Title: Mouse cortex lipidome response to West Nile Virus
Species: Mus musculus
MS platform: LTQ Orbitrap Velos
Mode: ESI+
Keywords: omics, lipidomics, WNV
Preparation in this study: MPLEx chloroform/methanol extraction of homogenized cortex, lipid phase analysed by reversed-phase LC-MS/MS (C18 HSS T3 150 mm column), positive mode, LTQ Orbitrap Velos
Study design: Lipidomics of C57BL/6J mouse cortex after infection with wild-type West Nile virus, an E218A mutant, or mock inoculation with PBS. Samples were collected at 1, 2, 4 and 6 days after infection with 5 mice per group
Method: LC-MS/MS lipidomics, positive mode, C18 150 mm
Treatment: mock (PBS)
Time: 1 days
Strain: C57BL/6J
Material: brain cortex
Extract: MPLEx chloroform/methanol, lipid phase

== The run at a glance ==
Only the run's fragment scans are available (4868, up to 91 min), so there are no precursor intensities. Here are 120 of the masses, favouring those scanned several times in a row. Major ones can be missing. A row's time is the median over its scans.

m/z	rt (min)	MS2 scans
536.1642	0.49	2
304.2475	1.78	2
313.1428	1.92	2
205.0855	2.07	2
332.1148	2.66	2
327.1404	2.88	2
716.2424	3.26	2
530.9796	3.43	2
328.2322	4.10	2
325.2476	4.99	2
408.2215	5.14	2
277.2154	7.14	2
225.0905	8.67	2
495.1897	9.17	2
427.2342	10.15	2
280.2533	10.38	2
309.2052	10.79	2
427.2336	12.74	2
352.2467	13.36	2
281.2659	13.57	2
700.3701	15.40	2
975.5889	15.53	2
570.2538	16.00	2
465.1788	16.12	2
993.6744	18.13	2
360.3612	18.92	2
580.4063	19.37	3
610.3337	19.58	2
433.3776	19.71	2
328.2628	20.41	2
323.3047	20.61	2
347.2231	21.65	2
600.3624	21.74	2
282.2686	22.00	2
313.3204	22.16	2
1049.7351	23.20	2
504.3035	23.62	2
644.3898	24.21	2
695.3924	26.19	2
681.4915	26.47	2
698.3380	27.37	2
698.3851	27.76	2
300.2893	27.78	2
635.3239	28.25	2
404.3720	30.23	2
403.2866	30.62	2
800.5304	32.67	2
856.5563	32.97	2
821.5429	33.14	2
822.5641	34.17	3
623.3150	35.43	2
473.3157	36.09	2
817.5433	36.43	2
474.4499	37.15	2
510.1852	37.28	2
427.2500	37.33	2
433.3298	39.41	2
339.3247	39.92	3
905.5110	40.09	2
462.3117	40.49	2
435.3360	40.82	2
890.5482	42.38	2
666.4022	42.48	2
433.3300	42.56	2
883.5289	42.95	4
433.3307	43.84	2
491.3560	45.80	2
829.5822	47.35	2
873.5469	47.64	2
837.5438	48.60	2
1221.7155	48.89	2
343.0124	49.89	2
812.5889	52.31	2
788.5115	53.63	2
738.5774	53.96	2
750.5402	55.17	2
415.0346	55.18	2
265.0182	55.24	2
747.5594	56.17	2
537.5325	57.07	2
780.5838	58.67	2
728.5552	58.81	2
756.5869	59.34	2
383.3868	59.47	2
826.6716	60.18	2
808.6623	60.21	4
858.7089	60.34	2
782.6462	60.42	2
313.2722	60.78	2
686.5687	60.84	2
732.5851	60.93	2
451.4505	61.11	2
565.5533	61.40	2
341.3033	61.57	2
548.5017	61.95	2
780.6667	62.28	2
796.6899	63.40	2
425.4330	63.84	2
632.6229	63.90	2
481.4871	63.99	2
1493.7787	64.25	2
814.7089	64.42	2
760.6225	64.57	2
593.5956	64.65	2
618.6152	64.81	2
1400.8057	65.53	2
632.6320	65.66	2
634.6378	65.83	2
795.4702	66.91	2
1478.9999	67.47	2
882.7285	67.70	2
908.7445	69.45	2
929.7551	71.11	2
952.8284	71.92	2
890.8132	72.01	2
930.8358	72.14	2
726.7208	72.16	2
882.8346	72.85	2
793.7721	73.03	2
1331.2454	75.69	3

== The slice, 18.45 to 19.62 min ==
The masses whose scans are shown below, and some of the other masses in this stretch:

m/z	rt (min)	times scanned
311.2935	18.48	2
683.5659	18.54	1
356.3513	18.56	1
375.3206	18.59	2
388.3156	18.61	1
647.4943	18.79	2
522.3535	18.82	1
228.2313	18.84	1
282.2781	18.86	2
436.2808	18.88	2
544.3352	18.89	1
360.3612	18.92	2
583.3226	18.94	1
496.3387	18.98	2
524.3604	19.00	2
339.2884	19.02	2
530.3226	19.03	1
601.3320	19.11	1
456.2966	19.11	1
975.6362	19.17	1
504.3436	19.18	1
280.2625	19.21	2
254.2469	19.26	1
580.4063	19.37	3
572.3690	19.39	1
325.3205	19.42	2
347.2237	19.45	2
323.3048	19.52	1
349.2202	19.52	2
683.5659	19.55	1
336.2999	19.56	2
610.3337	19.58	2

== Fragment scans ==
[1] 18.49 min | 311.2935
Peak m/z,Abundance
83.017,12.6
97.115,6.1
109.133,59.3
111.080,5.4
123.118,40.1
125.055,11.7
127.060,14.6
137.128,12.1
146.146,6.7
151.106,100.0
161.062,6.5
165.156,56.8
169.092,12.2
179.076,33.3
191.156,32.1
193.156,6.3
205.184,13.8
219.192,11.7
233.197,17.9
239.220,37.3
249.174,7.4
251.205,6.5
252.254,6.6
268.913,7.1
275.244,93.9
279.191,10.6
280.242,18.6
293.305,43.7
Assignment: Ion formula probably C20H39O2+. Some main peaks are unassigned, so the spectrum may be mixed.

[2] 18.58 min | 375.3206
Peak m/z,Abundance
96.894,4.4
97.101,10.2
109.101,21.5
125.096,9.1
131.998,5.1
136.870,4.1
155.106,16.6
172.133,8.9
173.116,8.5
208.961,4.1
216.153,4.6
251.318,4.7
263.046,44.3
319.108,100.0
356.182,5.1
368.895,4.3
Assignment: Fragments with one fitting formula: 109.101 C8H13+, 97.101 C7H13+.

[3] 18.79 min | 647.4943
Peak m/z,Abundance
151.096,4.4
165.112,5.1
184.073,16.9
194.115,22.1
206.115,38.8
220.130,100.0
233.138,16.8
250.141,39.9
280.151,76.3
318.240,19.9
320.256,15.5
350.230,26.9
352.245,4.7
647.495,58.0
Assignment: C36H68N2NaO6+; most likely C36H68N2O6 as [M+Na]+. No structure assigned. Confidence 0.76.
Peak formulas, by exact mass:
  647.495: C36H68N2NaO6+ precursor
  352.245: C18H35NNaO4+
  350.230: C18H33NNaO4+
  320.256: C18H35NNaO2+
  318.240: C18H33NNaO2+
  280.151: C13H23NNaO4+
  250.141: C12H21NNaO3+
  233.138: C11H21O5+
  220.130: C11H19NNaO2+
  206.115: C10H17NNaO2+
  194.115: C9H17NNaO2+
  165.112: C7H17O4+
  151.096: C6H15O4+

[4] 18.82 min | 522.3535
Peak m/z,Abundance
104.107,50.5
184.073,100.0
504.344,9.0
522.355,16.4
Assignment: [M+H]+ of LPC 18:1, C26H52NO7P (rule-based lipid annotation).
Peak formulas, by exact mass:
  522.355: C26H53NO7P+ precursor
  504.344: C26H51NO6P+
  184.073: C5H15NO4P+
  104.107: C5H14NO+

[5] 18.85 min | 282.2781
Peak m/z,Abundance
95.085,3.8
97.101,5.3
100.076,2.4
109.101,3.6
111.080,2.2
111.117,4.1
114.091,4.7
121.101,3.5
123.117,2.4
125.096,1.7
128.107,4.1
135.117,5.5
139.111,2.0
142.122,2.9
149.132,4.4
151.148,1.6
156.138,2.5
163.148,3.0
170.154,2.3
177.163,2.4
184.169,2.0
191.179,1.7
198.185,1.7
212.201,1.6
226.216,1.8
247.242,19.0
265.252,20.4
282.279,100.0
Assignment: Composition C18H36NO+; not identified further. Confidence 1.00.
Peak formulas, by exact mass:
  282.279: C18H36NO+ precursor
  265.252: C18H33O+
  247.242: C18H31+
  226.216: C14H28NO+
  212.201: C13H26NO+
  198.185: C12H24NO+
  184.169: C11H22NO+
  170.154: C10H20NO+
  156.138: C9H18NO+
  151.148: C11H19+
  149.132: C11H17+
  142.122: C8H16NO+
  139.111: C9H15O+
  135.117: C10H15+
  128.107: C7H14NO+
  125.096: C8H13O+
  123.117: C9H15+
  121.101: C9H13+
  114.091: C6H12NO+
  111.117: C8H15+
  111.080: C7H11O+
  109.101: C8H13+
  100.076: C5H10NO+
  97.101: C7H13+
  95.085: C7H11+

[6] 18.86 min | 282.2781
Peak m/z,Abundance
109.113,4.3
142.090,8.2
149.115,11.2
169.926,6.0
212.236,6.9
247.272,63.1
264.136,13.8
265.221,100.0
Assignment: Ion formula probably C18H36NO+.

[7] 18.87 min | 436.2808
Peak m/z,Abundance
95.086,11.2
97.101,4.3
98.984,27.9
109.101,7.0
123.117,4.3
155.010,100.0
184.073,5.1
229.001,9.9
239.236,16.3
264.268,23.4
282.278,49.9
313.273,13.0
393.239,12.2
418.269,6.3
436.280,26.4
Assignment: Tentatively the lipid LPE O-16:2 (C21H42NO6P, [M+H]+). Confidence 0.68.
Peak formulas, by exact mass:
  436.280: C21H43NO6P+ precursor
  418.269: C21H41NO5P+
  393.239: C19H38O6P+
  313.273: C19H37O3+
  282.278: C18H36NO+
  264.268: C18H34N+
  239.236: C16H31O+
  184.073: C5H15NO4P+
  155.010: C3H8O5P+
  123.117: C9H15+
  109.101: C8H13+
  98.984: H4O4P+
  97.101: C7H13+
  95.086: C7H11+

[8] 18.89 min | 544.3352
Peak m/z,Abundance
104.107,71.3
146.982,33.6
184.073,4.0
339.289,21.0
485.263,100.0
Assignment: Appears at about the same time as scan 4, and the two masses fit one molecule, C26H52NO7P, as [M+H]+ there and [M+Na]+ here. The ion is then C26H52NNaO7P+.
Peak formulas, by exact mass:
  485.263: C23H43NaO7P+
  339.289: C21H39O3+
  146.982: C2H5NaO4P+
  104.107: C5H14NO+

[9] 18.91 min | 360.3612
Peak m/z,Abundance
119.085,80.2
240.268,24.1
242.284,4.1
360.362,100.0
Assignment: C25H46N+; most likely C25H46N as [M]+. No structure assigned. Confidence 0.92.
Ranked candidates for C25H46N [M]+:
  (4-ethylphenyl)methyl-dimethyl-tetradecylazanium, CCCCCCCCCCCCCC[N+](C)(C)Cc1ccc(CC)cc1, p=0.60
  none of these, p=0.40
Peak formulas, by exact mass:
  360.362: C25H46N+ precursor
  242.284: C16H36N+
  240.268: C16H34N+
  119.085: C9H11+

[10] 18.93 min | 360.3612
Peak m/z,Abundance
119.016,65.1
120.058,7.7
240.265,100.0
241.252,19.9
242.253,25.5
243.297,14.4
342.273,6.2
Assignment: Composition C25H46N+; not identified further. This scan alone may not settle the call.

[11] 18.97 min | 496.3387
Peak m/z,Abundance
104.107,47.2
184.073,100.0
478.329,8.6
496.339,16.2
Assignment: LPC 16:0, C24H50NO7P, [M+H]+; lysophosphatidylcholine by its class-specific fragments.
Peak formulas, by exact mass:
  496.339: C24H51NO7P+ precursor
  478.329: C24H49NO6P+
  184.073: C5H15NO4P+
  104.107: C5H14NO+

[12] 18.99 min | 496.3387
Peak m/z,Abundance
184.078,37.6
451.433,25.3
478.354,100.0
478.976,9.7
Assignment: Ion formula probably C24H51NO7P+. Some main peaks are unassigned, so the spectrum may be mixed.

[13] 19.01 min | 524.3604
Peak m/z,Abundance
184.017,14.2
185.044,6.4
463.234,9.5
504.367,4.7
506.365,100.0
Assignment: Ion formula probably C26H53NO7P+. The selected precursor is its M+2 isotope peak.

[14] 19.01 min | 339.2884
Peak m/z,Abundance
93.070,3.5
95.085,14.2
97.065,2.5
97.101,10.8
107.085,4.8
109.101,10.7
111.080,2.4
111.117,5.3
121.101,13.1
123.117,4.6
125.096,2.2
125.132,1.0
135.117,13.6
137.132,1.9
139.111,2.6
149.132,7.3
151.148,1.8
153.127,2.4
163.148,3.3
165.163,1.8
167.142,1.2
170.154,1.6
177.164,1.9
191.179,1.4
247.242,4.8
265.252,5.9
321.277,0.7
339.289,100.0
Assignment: Composition C21H39O3+; not identified further. Possibly formed in the source. Confidence 1.00.
Peak formulas, by exact mass:
  339.289: C21H39O3+ precursor
  321.277: C21H37O2+
  265.252: C18H33O+
  247.242: C18H31+
  191.179: C14H23+
  177.164: C13H21+
  167.142: C11H19O+
  165.163: C12H21+
  163.148: C12H19+
  153.127: C10H17O+
  151.148: C11H19+
  149.132: C11H17+
  139.111: C9H15O+
  137.132: C10H17+
  135.117: C10H15+
  125.132: C9H17+
  125.096: C8H13O+
  123.117: C9H15+
  121.101: C9H13+
  111.117: C8H15+
  111.080: C7H11O+
  109.101: C8H13+
  107.085: C8H11+
  97.101: C7H13+
  97.065: C6H9O+
  95.085: C7H11+
  93.070: C7H9+

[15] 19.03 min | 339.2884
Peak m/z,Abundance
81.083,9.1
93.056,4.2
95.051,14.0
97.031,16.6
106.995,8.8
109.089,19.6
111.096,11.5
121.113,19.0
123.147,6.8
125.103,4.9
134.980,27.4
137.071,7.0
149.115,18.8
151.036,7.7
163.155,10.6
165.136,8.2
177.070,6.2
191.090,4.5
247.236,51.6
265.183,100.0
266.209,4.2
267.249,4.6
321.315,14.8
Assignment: Composition C21H39O3+; not identified further. This scan alone may not settle the call. Some main peaks are unassigned, so the spectrum may be mixed.

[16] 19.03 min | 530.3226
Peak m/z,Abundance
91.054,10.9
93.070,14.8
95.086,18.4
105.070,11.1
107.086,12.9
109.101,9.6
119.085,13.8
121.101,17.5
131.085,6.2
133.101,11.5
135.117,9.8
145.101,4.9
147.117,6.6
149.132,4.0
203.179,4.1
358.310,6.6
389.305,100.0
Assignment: Level 3: LPE 22:4 | C27H48NO7P | [M+H]+.
Peak formulas, by exact mass:
  389.305: C25H41O3+
  358.310: C24H40NO+
  203.179: C15H23+
  149.132: C11H17+
  147.117: C11H15+
  145.101: C11H13+
  135.117: C10H15+
  133.101: C10H13+
  131.085: C10H11+
  121.101: C9H13+
  119.085: C9H11+
  109.101: C8H13+
  107.086: C8H11+
  105.070: C8H9+
  95.086: C7H11+
  93.070: C7H9+
  91.054: C7H7+

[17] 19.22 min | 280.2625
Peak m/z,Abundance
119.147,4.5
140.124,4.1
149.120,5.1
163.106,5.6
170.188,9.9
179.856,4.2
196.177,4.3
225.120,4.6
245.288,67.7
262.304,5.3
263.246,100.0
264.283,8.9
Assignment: Composition C18H34NO+; not identified further. This scan alone may not settle the call. Some main peaks are unassigned, so the spectrum may be mixed.

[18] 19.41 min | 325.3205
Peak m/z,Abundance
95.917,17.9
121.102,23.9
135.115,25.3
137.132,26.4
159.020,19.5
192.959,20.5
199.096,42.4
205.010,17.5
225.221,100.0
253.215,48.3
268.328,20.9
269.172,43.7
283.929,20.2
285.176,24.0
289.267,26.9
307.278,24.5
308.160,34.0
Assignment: Ion formula probably C20H41N2O+. This scan alone may not settle the call.

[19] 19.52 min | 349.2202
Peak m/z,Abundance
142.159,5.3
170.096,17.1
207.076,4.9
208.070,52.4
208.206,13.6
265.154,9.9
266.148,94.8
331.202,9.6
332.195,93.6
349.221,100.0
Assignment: Neutral losses: NH3 to 332.195. Fragments with one fitting formula: 142.159 C9H20N+. Candidate ion formulas, none certain: C16H30N4NaO3+, score 0.11.

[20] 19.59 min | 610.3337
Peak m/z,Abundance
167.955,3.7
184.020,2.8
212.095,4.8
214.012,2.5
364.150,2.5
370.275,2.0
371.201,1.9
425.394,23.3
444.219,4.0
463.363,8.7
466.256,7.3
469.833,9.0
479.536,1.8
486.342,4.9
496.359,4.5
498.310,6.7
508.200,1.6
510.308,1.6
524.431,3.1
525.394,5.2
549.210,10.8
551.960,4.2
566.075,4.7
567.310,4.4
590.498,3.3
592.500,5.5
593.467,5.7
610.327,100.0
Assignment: Reads as siloxane background ion. This scan alone may not settle the call. Confidence 0.93.

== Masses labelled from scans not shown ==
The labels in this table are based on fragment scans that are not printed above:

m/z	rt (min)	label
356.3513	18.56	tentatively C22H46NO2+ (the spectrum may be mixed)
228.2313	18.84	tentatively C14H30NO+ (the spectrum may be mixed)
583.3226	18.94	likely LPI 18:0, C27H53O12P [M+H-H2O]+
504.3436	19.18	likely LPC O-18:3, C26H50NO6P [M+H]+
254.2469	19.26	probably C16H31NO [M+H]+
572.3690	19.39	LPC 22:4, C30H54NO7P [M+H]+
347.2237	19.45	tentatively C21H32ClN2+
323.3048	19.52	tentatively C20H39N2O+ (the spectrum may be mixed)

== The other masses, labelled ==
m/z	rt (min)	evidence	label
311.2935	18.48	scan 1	tentatively C20H39O2+ (the spectrum may be mixed)
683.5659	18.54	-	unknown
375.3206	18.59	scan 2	unknown
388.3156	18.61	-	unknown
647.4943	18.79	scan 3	probably C36H68N2O6 [M+Na]+
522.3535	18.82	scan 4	LPC 18:1, C26H52NO7P [M+H]+
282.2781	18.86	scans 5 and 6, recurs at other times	C18H36NO+ (perhaps background, or a peak's tail)
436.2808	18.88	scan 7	tentatively LPE O-16:2, C21H42NO6P [M+H]+
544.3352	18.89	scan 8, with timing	probably [M+Na]+ of the molecule that gives 522.3535 (LPC 18:1)
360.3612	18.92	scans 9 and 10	probably C25H46N [M]+
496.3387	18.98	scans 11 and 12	LPC 16:0, C24H50NO7P [M+H]+
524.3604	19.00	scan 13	perhaps an isotope peak of C26H53NO7P+
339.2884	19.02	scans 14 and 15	C21H39O3+
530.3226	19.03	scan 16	LPE 22:4, C27H48NO7P [M+H]+
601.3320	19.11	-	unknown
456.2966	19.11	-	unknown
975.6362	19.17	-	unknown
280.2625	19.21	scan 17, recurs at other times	probably C18H34NO+ (the spectrum may be mixed) (perhaps background, or a peak's tail)
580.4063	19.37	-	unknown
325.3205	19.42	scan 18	tentatively C20H41N2O+
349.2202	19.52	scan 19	unknown
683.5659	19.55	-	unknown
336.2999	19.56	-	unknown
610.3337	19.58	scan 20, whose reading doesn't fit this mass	unknown

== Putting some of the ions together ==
- At 18.82 min, 2 masses probably come from one molecule, LPC 18:1 (C26H52NO7P): 522.3535 [M+H]+ and 544.3352 [M+Na]+.